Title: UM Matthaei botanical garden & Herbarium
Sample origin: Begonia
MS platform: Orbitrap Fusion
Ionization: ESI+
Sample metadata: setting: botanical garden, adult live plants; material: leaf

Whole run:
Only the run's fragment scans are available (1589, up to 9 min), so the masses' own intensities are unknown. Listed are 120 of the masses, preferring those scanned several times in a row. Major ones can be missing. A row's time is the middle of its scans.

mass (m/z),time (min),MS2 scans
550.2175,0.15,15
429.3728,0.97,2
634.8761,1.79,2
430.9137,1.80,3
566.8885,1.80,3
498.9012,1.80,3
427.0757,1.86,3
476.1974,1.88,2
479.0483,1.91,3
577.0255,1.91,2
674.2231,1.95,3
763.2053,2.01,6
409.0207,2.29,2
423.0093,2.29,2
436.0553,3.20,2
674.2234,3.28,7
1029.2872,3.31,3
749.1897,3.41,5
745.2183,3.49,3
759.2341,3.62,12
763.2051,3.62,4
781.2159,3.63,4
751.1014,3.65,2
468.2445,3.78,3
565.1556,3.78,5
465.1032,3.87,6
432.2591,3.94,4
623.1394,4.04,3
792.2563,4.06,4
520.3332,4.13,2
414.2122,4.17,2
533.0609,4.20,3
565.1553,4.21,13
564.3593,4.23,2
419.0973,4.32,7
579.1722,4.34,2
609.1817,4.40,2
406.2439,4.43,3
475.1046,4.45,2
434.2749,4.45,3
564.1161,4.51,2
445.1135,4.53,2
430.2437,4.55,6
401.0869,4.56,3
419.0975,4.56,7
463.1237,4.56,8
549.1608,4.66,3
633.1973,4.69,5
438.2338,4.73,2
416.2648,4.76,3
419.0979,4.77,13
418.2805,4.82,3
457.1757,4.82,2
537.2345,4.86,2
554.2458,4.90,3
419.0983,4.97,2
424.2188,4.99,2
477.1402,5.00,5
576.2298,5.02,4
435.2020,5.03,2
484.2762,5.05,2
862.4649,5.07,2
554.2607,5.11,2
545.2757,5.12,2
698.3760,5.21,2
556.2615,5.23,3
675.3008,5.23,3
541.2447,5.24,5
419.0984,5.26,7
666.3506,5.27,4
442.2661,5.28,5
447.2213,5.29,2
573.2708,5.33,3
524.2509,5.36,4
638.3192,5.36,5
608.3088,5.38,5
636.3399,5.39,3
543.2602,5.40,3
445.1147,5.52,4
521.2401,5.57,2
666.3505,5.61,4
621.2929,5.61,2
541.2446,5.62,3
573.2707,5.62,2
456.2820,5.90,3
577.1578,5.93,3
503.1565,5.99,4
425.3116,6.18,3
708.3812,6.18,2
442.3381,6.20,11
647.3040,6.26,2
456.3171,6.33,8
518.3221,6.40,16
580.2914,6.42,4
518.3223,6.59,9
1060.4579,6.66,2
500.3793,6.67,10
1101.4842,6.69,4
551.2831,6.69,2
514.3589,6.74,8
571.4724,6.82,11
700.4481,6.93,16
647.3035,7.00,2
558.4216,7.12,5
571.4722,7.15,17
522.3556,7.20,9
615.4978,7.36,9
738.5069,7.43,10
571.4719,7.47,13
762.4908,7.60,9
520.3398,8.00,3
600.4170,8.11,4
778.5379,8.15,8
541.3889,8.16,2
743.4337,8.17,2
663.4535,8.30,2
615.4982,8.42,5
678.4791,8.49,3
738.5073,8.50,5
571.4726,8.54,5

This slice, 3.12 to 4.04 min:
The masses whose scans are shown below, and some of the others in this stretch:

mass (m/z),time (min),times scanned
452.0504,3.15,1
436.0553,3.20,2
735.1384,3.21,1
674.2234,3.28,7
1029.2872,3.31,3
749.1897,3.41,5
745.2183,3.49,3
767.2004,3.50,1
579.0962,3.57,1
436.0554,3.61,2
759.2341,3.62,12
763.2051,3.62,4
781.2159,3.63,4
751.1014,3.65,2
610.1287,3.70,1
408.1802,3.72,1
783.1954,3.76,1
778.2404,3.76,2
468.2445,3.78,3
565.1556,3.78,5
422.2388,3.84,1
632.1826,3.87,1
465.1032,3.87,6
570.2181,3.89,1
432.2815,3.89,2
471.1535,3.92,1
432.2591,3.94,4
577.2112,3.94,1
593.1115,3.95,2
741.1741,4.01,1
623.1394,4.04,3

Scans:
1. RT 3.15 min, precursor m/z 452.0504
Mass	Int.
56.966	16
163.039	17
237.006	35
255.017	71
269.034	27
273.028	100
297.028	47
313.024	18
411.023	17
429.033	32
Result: Reads as metal adduct ion.

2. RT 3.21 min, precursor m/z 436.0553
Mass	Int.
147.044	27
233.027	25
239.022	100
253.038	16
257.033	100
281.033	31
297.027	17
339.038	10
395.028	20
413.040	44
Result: Reads as metal adduct ion.

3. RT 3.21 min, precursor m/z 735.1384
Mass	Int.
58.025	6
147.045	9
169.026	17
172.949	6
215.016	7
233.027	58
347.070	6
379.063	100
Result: The ion is C30H32NaO20+.
Fragment ions:
  147.045: C9H7O2+
  169.026: C9H6NaO2+
  215.016: C6H8NaO7+
  233.027: C6H10NaO8+

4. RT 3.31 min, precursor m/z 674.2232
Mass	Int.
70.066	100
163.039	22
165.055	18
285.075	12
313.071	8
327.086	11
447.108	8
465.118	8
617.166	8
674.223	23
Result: Fragments with one fitting formula: 70.066 C4H8N+. Often a marker: 70.066 (proline immonium); isomers are possible. Formula candidates: C36H36NO12+ 0.50. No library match.

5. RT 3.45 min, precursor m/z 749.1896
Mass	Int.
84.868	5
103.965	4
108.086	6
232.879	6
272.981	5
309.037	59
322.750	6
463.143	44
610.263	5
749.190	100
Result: Tentative composition C32H38NaO19+.
Ranked candidates for C32H38O19 [M+Na]+:
  CC1OC(OCC2OC(Oc3c(-c4ccc(O)cc4)oc4cc(O)cc(O)c4c3=O)C(O)C(O)C2OC2OCC(O)C(O)C2O)C(O)C(O)C1O (0.11)
  CC1OC(Oc2c(-c3ccc(O)c(O)c3)oc3cc(O)ccc3c2=O)C(O)C(O)C1OC1OC(CO)C(O)C(OC2OCC(O)C(O)C2O)C1O (0.06)
  CC1OC(OCC2OC(Oc3c(-c4ccc(O)cc4)oc4cc(O)cc(O)c4c3=O)C(O)C(O)C2O)C(OC2OCC(O)(CO)C2O)C(O)C1O (0.05)
  none of these (0.78)
Fragment ions:
  309.037: C15H10NaO6+
  463.143: C17H28NaO13+
  749.190: C32H38NaO19+ (precursor)

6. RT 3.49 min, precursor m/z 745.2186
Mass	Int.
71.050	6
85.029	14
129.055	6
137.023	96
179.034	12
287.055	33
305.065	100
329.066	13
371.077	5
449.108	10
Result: C32H41O20+; most likely C32H40O20 as [M+H]+. No structure assigned. Likely class: Flavonoids.
Ranked candidates for C32H40O20 [M+H]+:
  CC1OC(OCC2OC(OC3=Cc4c(O)cc(O)cc4OC3c3cc(O)c(O)c(O)c3)C(OC3OCC(O)C(O)C3O)C(O)C2O)C(O)C(O)C1O (0.05)
  CC1OC(OC2C(Oc3cc(O)c4c(c3)OC(O)(c3ccc(O)c(O)c3)CC4=O)OC(COC3OCC(O)C(O)C3O)C(O)C2O)C(O)C(O)C1O (in silico) (0.05)
  CC1OC(OCC2OC(Oc3cc(O)c4c(c3)OC(O)(c3ccc(O)c(O)c3)CC4=O)C(OC3OCC(O)C(O)C3O)C(O)C2O)C(O)C(O)C1O (in silico) (0.03)
  none of these (0.87)
Fragment ions:
  71.050: C4H7O+
  85.029: C4H5O2+
  129.055: C6H9O3+
  137.023: C7H5O3+
  179.034: C9H7O4+
  287.055: C15H11O6+
  305.065: C15H13O7+
  329.066: C17H13O7+
  371.077: C19H15O8+
  449.108: C21H21O11+

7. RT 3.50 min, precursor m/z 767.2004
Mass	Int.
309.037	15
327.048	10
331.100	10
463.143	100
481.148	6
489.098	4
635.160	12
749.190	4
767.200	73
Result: Appears at about the same time as scan 6, and the two masses fit one molecule, C32H40O20, as [M+H]+ there and [M+Na]+ here. That would make the ion C32H40NaO20+.
Ranked candidates for C32H40O20 [M+Na]+:
  CC1OC(OCC2OC(OC3=Cc4c(O)cc(O)cc4OC3c3cc(O)c(O)c(O)c3)C(OC3OCC(O)C(O)C3O)C(O)C2O)C(O)C(O)C1O (0.07)
  CC1OC(OCC2OC(OC3C(=O)c4c(O)cc(O)cc4OC3c3ccc(O)c(O)c3)C(O)C(O)C2O)C(OC2OCC(O)(CO)C2O)C(O)C1O (0.05)
  CC1OC(OCC2OC(Oc3cc(O)c4c(c3)OC(O)(c3ccc(O)c(O)c3)CC4=O)C(OC3OCC(O)C(O)C3O)C(O)C2O)C(O)C(O)C1O (in silico) (0.04)
  CC1OC(OC2C(Oc3cc(O)c4c(c3)OC(O)(c3ccc(O)c(O)c3)CC4=O)OC(COC3OCC(O)C(O)C3O)C(O)C2O)C(O)C(O)C1O (in silico) (0.03)
  none of these (0.81)
Fragment ions:
  309.037: C15H10NaO6+
  327.048: C15H12NaO7+
  331.100: C12H20NaO9+
  463.143: C17H28NaO13+
  635.160: C27H32NaO16+
  749.190: C32H38NaO19+ (loss of H2O)
  767.200: C32H40NaO20+ (precursor)

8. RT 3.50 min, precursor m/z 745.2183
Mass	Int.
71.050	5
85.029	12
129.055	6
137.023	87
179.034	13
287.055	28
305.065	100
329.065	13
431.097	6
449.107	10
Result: C32H41O20+; most likely C32H40O20 as [M+H]+. No structure assigned. Likely class: Flavonoids.
Ranked candidates for C32H40O20 [M+H]+:
  CC1OC(OCC2OC(OC3=Cc4c(O)cc(O)cc4OC3c3cc(O)c(O)c(O)c3)C(OC3OCC(O)C(O)C3O)C(O)C2O)C(O)C(O)C1O (0.05)
  CC1OC(OC2C(Oc3cc(O)c4c(c3)OC(O)(c3ccc(O)c(O)c3)CC4=O)OC(COC3OCC(O)C(O)C3O)C(O)C2O)C(O)C(O)C1O (in silico) (0.05)
  CC1OC(OCC2OC(Oc3cc(O)c4c(c3)OC(O)(c3ccc(O)c(O)c3)CC4=O)C(OC3OCC(O)C(O)C3O)C(O)C2O)C(O)C(O)C1O (in silico) (0.03)
  none of these (0.87)
Fragment ions:
  71.050: C4H7O+
  85.029: C4H5O2+
  129.055: C6H9O3+
  137.023: C7H5O3+
  179.034: C9H7O4+
  287.055: C15H11O6+
  305.065: C15H13O7+
  329.065: C17H13O7+
  431.097: C21H19O10+
  449.107: C21H21O11+

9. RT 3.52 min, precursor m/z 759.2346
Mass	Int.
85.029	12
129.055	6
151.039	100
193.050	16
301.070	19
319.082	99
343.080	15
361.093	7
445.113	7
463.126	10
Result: C33H43O20+; most likely C33H42O20 as [M+H]+. No structure assigned.
Fragment ions:
  85.029: C4H5O2+
  129.055: C6H9O3+
  151.039: C8H7O3+
  193.050: C10H9O4+
  301.070: C16H13O6+
  319.082: C16H15O7+
  361.093: C18H17O8+
  445.113: C22H21O10+
  463.126: C22H23O11+

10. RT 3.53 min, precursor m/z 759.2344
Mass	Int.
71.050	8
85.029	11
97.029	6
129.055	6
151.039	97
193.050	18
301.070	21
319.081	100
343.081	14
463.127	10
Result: C33H43O20+; most likely C33H42O20 as [M+H]+. No structure assigned.
Fragment ions:
  71.050: C4H7O+
  85.029: C4H5O2+
  97.029: C5H5O2+
  129.055: C6H9O3+
  151.039: C8H7O3+
  193.050: C10H9O4+
  301.070: C16H13O6+
  319.081: C16H15O7+
  343.081: C18H15O7+
  463.127: C22H23O11+

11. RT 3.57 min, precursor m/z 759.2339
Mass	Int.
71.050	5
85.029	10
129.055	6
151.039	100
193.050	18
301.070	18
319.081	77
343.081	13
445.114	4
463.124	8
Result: C33H43O20+; most likely C33H42O20 as [M+H]+. No structure assigned.
Fragment ions:
  71.050: C4H7O+
  85.029: C4H5O2+
  129.055: C6H9O3+
  151.039: C8H7O3+
  193.050: C10H9O4+
  301.070: C16H13O6+
  319.081: C16H15O7+
  343.081: C18H15O7+
  445.114: C22H21O10+
  463.124: C22H23O11+

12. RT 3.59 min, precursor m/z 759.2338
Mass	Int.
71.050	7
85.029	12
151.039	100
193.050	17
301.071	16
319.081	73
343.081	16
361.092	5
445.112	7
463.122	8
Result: C33H43O20+; most likely C33H42O20 as [M+H]+. No structure assigned.
Fragment ions:
  71.050: C4H7O+
  85.029: C4H5O2+
  151.039: C8H7O3+
  193.050: C10H9O4+
  301.071: C16H13O6+
  319.081: C16H15O7+
  343.081: C18H15O7+
  361.092: C18H17O8+
  445.112: C22H21O10+

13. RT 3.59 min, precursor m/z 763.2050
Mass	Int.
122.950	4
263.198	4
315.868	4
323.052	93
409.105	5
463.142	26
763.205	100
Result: Tentative composition C33H40NaO19+. Likely class: Flavonoids.
Fragment ions:
  263.198: C15H28NaO2+
  323.052: C16H12NaO6+
  763.205: C33H40NaO19+ (precursor)

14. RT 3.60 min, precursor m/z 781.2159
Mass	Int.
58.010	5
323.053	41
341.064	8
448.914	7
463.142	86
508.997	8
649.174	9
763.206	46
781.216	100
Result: Elutes with scan 9, and the two masses fit one molecule, C33H42O20, as [M+H]+ there and [M+Na]+ here. That would make the ion C33H42NaO20+.
Fragment ions:
  323.053: C16H12NaO6+
  341.064: C16H14NaO7+
  463.142: C17H28NaO13+
  649.174: C28H34NaO16+
  763.206: C33H40NaO19+ (loss of H2O)
  781.216: C33H42NaO20+ (precursor)

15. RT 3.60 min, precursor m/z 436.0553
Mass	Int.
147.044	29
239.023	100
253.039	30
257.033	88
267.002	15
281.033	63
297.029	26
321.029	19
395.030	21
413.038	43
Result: Reads as metal adduct ion.

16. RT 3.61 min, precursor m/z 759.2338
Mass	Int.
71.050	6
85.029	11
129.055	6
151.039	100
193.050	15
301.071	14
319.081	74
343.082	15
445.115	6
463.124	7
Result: C33H43O20+; most likely C33H42O20 as [M+H]+. No structure assigned.
Fragment ions:
  71.050: C4H7O+
  85.029: C4H5O2+
  129.055: C6H9O3+
  151.039: C8H7O3+
  193.050: C10H9O4+
  301.071: C16H13O6+
  319.081: C16H15O7+
  343.082: C18H15O7+
  445.115: C22H21O10+
  463.124: C22H23O11+

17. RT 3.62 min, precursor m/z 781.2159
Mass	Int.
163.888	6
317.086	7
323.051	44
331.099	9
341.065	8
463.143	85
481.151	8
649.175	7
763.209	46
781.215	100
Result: Comes out with scan 9, and together they fit one molecule, C33H42O20, as [M+H]+ there and [M+Na]+ here. The ion is then C33H42NaO20+.
Fragment ions:
  331.099: C21H15O4+
  341.065: C16H14NaO7+
  463.143: C17H28NaO13+
  481.151: C26H25O9+
  649.175: C28H34NaO16+
  763.209: C33H40NaO19+ (loss of H2O)
  781.215: C33H42NaO20+ (precursor)

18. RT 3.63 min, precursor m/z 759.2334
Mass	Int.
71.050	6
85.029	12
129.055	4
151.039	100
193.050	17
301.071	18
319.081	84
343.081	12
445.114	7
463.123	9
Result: C33H43O20+; most likely C33H42O20 as [M+H]+. No structure assigned.
Fragment ions:
  71.050: C4H7O+
  85.029: C4H5O2+
  129.055: C6H9O3+
  151.039: C8H7O3+
  193.050: C10H9O4+
  301.071: C16H13O6+
  319.081: C16H15O7+
  343.081: C18H15O7+
  445.114: C22H21O10+
  463.123: C22H23O11+

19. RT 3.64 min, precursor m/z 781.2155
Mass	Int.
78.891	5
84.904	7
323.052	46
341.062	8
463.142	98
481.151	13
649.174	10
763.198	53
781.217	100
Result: Comes out with scan 9, and the two masses fit one molecule, C33H42O20, as [M+H]+ there and [M+Na]+ here. So this ion is probably C33H42NaO20+.
Fragment ions:
  323.052: C16H12NaO6+
  463.142: C17H28NaO13+
  649.174: C28H34NaO16+
  781.217: C33H42NaO20+ (precursor)

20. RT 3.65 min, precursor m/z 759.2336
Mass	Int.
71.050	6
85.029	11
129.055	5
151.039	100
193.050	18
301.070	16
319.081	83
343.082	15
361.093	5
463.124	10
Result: C33H43O20+; most likely C33H42O20 as [M+H]+. No structure assigned.
Fragment ions:
  71.050: C4H7O+
  85.029: C4H5O2+
  129.055: C6H9O3+
  151.039: C8H7O3+
  193.050: C10H9O4+
  301.070: C16H13O6+
  319.081: C16H15O7+
  343.082: C18H15O7+
  361.093: C18H17O8+
  463.124: C22H23O11+

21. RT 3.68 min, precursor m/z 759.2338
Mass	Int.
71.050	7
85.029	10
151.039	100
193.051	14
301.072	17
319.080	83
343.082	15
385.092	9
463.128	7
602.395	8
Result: C33H43O20+; most likely C33H42O20 as [M+H]+. No structure assigned.
Fragment ions:
  71.050: C4H7O+
  85.029: C4H5O2+
  151.039: C8H7O3+
  193.051: C10H9O4+
  301.072: C16H13O6+
  319.080: C16H15O7+
  343.082: C18H15O7+
  385.092: C20H17O8+

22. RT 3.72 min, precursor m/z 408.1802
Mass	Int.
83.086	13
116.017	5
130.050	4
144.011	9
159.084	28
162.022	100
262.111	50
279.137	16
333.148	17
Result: C16H30N3O7S+; most likely C16H29N3O7S as [M+H]+. No structure assigned. Likely class: Carboxylic acids and derivatives.
Fragment ions:
  83.086: C6H11+
  116.017: C4H6NOS+
  130.050: C5H8NO3+
  144.011: C5H6NO2S+
  159.084: C8H15OS+
  162.022: C5H8NO3S+
  262.111: C11H20NO4S+
  279.137: C11H23N2O4S+
  333.148: C14H25N2O5S+ (loss of C2H5NO2)

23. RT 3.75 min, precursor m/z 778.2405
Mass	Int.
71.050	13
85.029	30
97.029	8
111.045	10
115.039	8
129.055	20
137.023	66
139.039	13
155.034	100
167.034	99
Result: C32H44NO21+; most likely C32H40O21 as [M+NH4]+. No structure assigned.
Fragment ions:
  71.050: C4H7O+
  85.029: C4H5O2+
  97.029: C5H5O2+
  111.045: C6H7O2+
  115.039: C5H7O3+
  129.055: C6H9O3+
  137.023: C7H5O3+
  139.039: C7H7O3+
  155.034: C7H7O4+
  167.034: C8H7O4+

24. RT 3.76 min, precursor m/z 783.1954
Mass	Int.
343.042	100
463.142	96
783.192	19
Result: Elutes with scan 23, and the two masses fit one molecule, C32H40O21, as [M+NH4]+ there and [M+Na]+ here. So this ion is probably C32H40NaO21+.
Fragment ions:
  343.042: C15H12NaO8+
  463.142: C17H28NaO13+
  783.192: C32H40NaO21+ (precursor)

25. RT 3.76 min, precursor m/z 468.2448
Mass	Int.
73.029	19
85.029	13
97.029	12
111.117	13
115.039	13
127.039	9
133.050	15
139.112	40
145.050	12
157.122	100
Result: C20H38NO11+; most likely C20H34O11 as [M+NH4]+. No structure assigned.
Fragment ions:
  73.029: C3H5O2+
  85.029: C4H5O2+
  97.029: C5H5O2+
  111.117: C8H15+
  115.039: C5H7O3+
  127.039: C6H7O3+
  133.050: C5H9O4+
  139.112: C9H15O+
  145.050: C6H9O4+
  157.122: C9H17O2+

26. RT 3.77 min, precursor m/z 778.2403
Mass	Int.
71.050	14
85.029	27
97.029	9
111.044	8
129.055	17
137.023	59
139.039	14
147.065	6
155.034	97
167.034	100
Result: C32H44NO21+; most likely C32H40O21 as [M+NH4]+. No structure assigned.
Fragment ions:
  71.050: C4H7O+
  85.029: C4H5O2+
  97.029: C5H5O2+
  111.044: C6H7O2+
  129.055: C6H9O3+
  137.023: C7H5O3+
  139.039: C7H7O3+
  147.065: C6H11O4+
  155.034: C7H7O4+
  167.034: C8H7O4+

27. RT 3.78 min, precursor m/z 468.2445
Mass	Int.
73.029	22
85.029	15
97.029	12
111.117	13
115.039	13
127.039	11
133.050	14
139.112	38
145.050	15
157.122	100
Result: C20H38NO11+; most likely C20H34O11 as [M+NH4]+. No structure assigned.
Fragment ions:
  73.029: C3H5O2+
  85.029: C4H5O2+
  97.029: C5H5O2+
  111.117: C8H15+
  115.039: C5H7O3+
  127.039: C6H7O3+
  133.050: C5H9O4+
  139.112: C9H15O+
  145.050: C6H9O4+
  157.122: C9H17O2+

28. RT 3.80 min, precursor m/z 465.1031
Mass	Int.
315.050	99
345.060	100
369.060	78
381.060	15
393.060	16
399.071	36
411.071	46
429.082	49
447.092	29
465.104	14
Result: The ion is C21H21O12+.
Fragment ions:
  315.050: C16H11O7+
  345.060: C17H13O8+
  369.060: C19H13O8+
  381.060: C20H13O8+
  393.060: C21H13O8+
  399.071: C20H15O9+
  411.071: C21H15O9+ (loss of 3 H2O)
  429.082: C21H17O10+ (loss of 2 H2O)
  447.092: C21H19O11+ (loss of H2O)
  465.104: C21H21O12+ (precursor)

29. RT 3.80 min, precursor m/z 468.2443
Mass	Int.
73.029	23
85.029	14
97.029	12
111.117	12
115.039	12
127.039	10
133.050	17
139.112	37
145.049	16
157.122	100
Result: C20H38NO11+; most likely C20H34O11 as [M+NH4]+. No structure assigned.
Fragment ions:
  73.029: C3H5O2+
  85.029: C4H5O2+
  97.029: C5H5O2+
  111.117: C8H15+
  115.039: C5H7O3+
  127.039: C6H7O3+
  133.050: C5H9O4+
  139.112: C9H15O+
  145.049: C6H9O4+
  157.122: C9H17O2+

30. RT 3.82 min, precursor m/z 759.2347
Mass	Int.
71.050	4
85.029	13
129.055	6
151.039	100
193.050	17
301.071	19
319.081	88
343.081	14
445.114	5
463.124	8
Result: C33H43O20+; most likely C33H42O20 as [M+H]+. No structure assigned.
Fragment ions:
  71.050: C4H7O+
  85.029: C4H5O2+
  129.055: C6H9O3+
  151.039: C8H7O3+
  193.050: C10H9O4+
  301.071: C16H13O6+
  319.081: C16H15O7+
  343.081: C18H15O7+
  445.114: C22H21O10+
  463.124: C22H23O11+

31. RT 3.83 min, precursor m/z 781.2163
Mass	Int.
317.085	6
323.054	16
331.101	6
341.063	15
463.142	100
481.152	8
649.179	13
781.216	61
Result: This mass peaks at the same time as that of scan 9, and together they fit one molecule, C33H42O20, as [M+H]+ there and [M+Na]+ here. The ion is then C33H42NaO20+.
Fragment ions:
  317.085: C11H18NaO9+
  331.101: C12H20NaO9+
  341.063: C16H14NaO7+
  463.142: C17H28NaO13+
  781.216: C33H42NaO20+ (precursor)

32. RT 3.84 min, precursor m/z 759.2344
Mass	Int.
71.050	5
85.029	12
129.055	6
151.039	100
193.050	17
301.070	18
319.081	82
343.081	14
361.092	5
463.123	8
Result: C33H43O20+; most likely C33H42O20 as [M+H]+. No structure assigned.
Fragment ions:
  71.050: C4H7O+
  85.029: C4H5O2+
  129.055: C6H9O3+
  151.039: C8H7O3+
  193.050: C10H9O4+
  301.070: C16H13O6+
  319.081: C16H15O7+
  343.081: C18H15O7+
  361.092: C18H17O8+
  463.123: C22H23O11+

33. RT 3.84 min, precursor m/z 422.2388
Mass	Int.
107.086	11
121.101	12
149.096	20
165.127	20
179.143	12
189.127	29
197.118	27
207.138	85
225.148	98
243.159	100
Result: Level 3: related to the [M+NH4]+ ion of 12:4+3O fatty acyl hexoside, O=C(O)CC1CCC(=O)C1CC=CCCOC1OC(CO)C(O)C(O)C1O, with +CH4 (+16.0313 Da). So [M+NH4]+ of C19H32O9. Treat the relationship as a lead only.
Fragment ions:
  107.086: C8H11+
  121.101: C9H13+
  149.096: C10H13O+
  165.127: C11H17O+
  179.143: C12H19O+
  189.127: C13H17O+
  207.138: C13H19O2+
  225.148: C13H21O3+
  243.159: C13H23O4+

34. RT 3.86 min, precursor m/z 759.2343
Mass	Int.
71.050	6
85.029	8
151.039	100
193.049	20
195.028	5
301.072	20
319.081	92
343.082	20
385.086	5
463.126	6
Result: C33H43O20+; most likely C33H42O20 as [M+H]+. No structure assigned.
Fragment ions:
  71.050: C4H7O+
  85.029: C4H5O2+
  151.039: C8H7O3+
  193.049: C10H9O4+
  301.072: C16H13O6+
  319.081: C16H15O7+
  343.082: C18H15O7+
  463.126: C22H23O11+

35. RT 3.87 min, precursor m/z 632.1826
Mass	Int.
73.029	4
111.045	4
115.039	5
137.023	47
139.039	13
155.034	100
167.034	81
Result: C26H34NO17+; most likely C26H30O17 as [M+NH4]+. No structure assigned.
Fragment ions:
  73.029: C3H5O2+
  111.045: C6H7O2+
  115.039: C5H7O3+
  137.023: C7H5O3+
  139.039: C7H7O3+
  155.034: C7H7O4+
  167.034: C8H7O4+

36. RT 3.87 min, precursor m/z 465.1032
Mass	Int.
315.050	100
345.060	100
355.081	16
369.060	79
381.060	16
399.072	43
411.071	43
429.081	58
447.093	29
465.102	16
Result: The ion is C21H21O12+.
Fragment ions:
  315.050: C16H11O7+
  345.060: C17H13O8+
  355.081: C19H15O7+
  369.060: C19H13O8+
  381.060: C20H13O8+
  399.072: C20H15O9+
  411.071: C21H15O9+ (loss of 3 H2O)
  429.081: C21H17O10+ (loss of 2 H2O)
  447.093: C21H19O11+ (loss of H2O)
  465.102: C21H21O12+ (precursor)

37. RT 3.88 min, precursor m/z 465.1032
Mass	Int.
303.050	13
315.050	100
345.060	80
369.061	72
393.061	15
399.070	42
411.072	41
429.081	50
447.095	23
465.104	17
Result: The ion is C21H21O12+.
Fragment ions:
  303.050: C15H11O7+
  315.050: C16H11O7+
  345.060: C17H13O8+
  369.061: C19H13O8+
  393.061: C21H13O8+
  399.070: C20H15O9+
  411.072: C21H15O9+ (loss of 3 H2O)
  429.081: C21H17O10+ (loss of 2 H2O)
  447.095: C21H19O11+ (loss of H2O)
  465.104: C21H21O12+ (precursor)

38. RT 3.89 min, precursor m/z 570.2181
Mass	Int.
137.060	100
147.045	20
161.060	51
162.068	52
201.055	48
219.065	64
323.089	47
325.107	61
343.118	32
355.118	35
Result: C26H36NO13+; most likely C26H32O13 as [M+NH4]+. No structure assigned.
Ranked candidates for C26H32O13 [M+NH4]+:
  COc1cc(C=CC(=O)O)ccc1OC(CO)C(O)c1ccc(OC2OC(CO)C(O)C(O)C2O)c(OC)c1 (0.08)
  COc1cc(C(OC2OC(CO)C(O)C(O)C2O)C(CO)Oc2ccc(C=CC(=O)O)cc2OC)ccc1O (in silico) (0.05)
  none of these (0.87)
Fragment ions:
  137.060: C8H9O2+
  147.045: C9H7O2+
  161.060: C10H9O2+
  162.068: C10H10O2+•
  201.055: C12H9O3+
  219.065: C12H11O4+
  343.118: C19H19O6+

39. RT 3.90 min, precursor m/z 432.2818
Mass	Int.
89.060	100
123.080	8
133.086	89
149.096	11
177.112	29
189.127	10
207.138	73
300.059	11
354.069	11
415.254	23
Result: [M+NH4]+ of C18H38O10, probably Nonaethylene glycol, OCCOCCOCCOCCOCCOCCOCCOCCOCCO.
Ranked candidates for C18H38O10 [M+NH4]+:
  Nonaethylene glycol, OCCOCCOCCOCCOCCOCCOCCOCCOCCO (0.82)
  none of these (0.18)
Fragment ions:
  89.060: C4H9O2+ (piece *CCOCCO)
  123.080: C8H11O+
  133.086: C6H13O3+ (piece *CCOCCOCCO)
  149.096: C10H13O+
  177.112: C8H17O4+ (piece *CCOCCOCCOCCO)
  189.127: C13H17O+
  207.138: C13H19O2+
  415.254: C18H39O10+ (loss of NH3)

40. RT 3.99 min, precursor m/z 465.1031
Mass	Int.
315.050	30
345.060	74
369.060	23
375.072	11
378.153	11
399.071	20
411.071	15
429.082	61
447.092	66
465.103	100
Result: The ion is C21H21O12+.
Fragment ions:
  315.050: C16H11O7+
  345.060: C17H13O8+
  369.060: C19H13O8+
  375.072: C18H15O9+ (loss of C3H6O3)
  399.071: C20H15O9+
  411.071: C21H15O9+ (loss of 3 H2O)
  429.082: C21H17O10+ (loss of 2 H2O)
  447.092: C21H19O11+ (loss of H2O)
  465.103: C21H21O12+ (precursor)

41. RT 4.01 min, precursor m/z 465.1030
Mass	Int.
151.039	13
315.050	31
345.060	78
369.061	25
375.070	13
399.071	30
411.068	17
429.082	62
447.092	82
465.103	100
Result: The ion is C21H21O12+. Likely class: Flavonoids.
Fragment ions:
  151.039: C8H7O3+
  315.050: C16H11O7+
  345.060: C17H13O8+
  369.061: C19H13O8+
  375.070: C18H15O9+ (loss of C3H6O3)
  399.071: C20H15O9+
  429.082: C21H17O10+ (loss of 2 H2O)
  447.092: C21H19O11+ (loss of H2O)
  465.103: C21H21O12+ (precursor)

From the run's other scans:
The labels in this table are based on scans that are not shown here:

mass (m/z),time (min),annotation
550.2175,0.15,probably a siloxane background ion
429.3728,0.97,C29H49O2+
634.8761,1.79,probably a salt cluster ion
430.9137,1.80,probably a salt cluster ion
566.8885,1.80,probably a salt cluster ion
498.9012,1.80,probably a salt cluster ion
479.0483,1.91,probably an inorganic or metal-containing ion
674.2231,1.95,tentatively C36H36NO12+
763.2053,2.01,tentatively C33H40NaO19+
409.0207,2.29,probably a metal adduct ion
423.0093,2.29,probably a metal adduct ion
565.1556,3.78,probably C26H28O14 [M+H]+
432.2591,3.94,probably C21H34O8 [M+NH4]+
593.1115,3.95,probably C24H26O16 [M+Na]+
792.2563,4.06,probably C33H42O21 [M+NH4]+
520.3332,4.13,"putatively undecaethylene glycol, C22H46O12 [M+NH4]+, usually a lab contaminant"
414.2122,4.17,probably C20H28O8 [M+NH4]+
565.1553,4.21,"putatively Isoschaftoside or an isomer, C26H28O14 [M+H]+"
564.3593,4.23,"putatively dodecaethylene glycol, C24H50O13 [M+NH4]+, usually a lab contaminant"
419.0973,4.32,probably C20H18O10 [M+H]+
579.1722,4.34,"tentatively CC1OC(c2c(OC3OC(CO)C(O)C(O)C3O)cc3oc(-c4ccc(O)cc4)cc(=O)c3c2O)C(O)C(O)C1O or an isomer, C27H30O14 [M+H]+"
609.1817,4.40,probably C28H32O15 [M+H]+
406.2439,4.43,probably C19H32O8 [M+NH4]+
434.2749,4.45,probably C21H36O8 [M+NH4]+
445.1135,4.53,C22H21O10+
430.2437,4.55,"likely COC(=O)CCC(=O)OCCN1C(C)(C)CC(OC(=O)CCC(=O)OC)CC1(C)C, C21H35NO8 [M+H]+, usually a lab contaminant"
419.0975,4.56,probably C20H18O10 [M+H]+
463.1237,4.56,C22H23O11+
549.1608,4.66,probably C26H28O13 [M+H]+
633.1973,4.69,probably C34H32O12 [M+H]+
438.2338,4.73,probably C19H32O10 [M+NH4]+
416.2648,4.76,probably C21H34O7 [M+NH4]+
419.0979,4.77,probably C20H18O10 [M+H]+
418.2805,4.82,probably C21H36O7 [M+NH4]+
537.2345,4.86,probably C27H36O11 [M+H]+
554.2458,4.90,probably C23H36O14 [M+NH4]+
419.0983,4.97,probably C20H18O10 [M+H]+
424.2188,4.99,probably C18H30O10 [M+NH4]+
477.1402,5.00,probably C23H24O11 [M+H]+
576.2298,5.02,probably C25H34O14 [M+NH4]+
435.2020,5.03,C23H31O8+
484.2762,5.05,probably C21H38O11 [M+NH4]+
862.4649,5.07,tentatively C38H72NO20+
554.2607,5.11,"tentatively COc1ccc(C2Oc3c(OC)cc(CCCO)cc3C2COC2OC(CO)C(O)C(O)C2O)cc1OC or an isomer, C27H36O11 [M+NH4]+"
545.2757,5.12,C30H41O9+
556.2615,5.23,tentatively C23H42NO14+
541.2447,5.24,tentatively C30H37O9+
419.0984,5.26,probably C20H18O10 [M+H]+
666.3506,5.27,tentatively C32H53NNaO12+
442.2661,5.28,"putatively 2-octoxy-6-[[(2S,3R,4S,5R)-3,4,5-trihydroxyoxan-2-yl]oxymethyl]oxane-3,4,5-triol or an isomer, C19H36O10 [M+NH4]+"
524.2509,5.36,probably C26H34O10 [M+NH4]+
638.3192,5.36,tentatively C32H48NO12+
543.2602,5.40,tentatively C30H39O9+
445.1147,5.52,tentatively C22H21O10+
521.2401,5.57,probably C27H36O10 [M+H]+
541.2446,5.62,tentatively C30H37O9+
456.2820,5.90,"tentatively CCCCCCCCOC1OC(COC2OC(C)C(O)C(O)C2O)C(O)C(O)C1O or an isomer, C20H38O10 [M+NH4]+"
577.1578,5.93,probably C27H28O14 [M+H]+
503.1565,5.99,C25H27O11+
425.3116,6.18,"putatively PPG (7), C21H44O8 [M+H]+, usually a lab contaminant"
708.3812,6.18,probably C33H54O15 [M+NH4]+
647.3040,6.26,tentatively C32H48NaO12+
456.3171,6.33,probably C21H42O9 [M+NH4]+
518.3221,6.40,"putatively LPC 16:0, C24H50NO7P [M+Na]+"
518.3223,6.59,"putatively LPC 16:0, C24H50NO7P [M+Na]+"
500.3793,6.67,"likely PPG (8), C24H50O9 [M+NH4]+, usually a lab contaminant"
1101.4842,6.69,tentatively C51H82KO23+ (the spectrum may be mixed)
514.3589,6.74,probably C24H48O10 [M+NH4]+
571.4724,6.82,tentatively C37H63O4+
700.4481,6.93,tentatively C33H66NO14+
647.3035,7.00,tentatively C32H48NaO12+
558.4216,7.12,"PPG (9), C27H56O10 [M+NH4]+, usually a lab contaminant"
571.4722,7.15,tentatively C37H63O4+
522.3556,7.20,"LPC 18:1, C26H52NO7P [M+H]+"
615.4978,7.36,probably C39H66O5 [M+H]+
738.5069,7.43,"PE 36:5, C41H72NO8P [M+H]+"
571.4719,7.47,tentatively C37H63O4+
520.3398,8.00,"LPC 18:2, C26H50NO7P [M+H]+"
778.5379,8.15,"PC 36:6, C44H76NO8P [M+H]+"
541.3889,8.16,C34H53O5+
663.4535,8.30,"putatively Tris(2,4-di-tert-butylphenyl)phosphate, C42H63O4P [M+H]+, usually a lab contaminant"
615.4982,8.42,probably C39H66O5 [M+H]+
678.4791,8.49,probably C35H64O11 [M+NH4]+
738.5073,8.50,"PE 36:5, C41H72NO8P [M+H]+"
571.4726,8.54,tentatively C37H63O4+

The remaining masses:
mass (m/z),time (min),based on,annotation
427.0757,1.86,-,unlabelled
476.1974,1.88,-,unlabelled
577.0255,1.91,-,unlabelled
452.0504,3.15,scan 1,probably a metal adduct ion
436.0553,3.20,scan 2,probably a metal adduct ion
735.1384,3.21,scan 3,C30H32NaO20+
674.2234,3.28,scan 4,unlabelled
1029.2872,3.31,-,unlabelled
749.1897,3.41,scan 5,tentatively C32H38NaO19+
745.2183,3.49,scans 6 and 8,probably C32H40O20 [M+H]+
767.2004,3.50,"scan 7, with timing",probably [M+Na]+ of the molecule that gives 745.2183 (C32H40O20)
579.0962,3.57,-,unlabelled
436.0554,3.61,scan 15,probably a metal adduct ion
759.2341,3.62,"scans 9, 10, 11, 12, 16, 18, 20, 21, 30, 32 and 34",probably C33H42O20 [M+H]+
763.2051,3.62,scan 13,tentatively C33H40NaO19+
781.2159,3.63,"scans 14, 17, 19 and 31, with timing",probably [M+Na]+ of the molecule that gives 759.2341 (C33H42O20)
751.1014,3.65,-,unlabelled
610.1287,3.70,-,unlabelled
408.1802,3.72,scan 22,probably C16H29N3O7S [M+H]+
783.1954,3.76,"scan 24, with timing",probably [M+Na]+ of the molecule that gives 778.2404 (C32H40O21)
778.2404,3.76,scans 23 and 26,probably C32H40O21 [M+NH4]+
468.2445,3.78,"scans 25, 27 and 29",probably C20H34O11 [M+NH4]+
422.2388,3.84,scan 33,probably C19H32O9 [M+NH4]+
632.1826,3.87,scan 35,probably C26H30O17 [M+NH4]+
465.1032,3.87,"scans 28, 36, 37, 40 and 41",C21H21O12+
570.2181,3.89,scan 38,probably C26H32O13 [M+NH4]+
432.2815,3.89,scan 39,"likely Nonaethylene glycol, C18H38O10 [M+NH4]+, usually a lab contaminant"
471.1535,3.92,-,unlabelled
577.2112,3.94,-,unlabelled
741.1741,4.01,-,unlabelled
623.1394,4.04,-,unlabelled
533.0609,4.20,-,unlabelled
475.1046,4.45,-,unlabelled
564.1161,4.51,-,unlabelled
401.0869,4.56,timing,probably [M+H-H2O]+ of the molecule that gives 419.0975 (C20H18O10)
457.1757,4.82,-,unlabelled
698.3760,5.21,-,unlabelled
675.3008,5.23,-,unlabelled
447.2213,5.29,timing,probably [M+Na]+ of the molecule that gives 442.2661 (C19H36O10)
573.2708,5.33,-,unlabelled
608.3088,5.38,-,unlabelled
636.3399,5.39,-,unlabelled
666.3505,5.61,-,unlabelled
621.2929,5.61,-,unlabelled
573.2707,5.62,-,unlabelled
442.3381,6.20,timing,"probably [M+NH4]+ of the molecule that gives 425.3116 (putatively PPG (7)), usually a lab contaminant"
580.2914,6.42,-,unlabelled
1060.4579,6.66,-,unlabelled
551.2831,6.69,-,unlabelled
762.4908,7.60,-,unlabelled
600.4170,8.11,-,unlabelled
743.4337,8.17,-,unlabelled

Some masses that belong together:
- At 3.49 min, 2 masses probably come from one molecule, C32H40O20: 745.2183 [M+H]+ and 767.2004 [M+Na]+.
- At 3.62 min, 2 masses probably come from one molecule, C33H42O20: 759.2341 [M+H]+ and 781.2159 [M+Na]+.
- At 3.76 min, 2 masses probably come from one molecule, C32H40O21: 778.2404 [M+NH4]+ and 783.1954 [M+Na]+.
- At 4.56 min, 2 masses probably come from one molecule, C20H18O10: 419.0975 [M+H]+ and 401.0869 [M+H-H2O]+.
- At 5.28 min, 2 masses probably come from one molecule, putatively 2-octoxy-6-[[(2S,3R,4S,5R)-3,4,5-trihydroxyoxan-2-yl]oxymethyl]oxane-3,4,5-triol or an isomer (C19H36O10): 442.2661 [M+NH4]+ and 447.2213 [M+Na]+.
- At 6.18 min, 2 masses probably come from one molecule, putatively PPG (7) (C21H44O8), usually a lab contaminant: 425.3116 [M+H]+ and 442.3381 [M+NH4]+.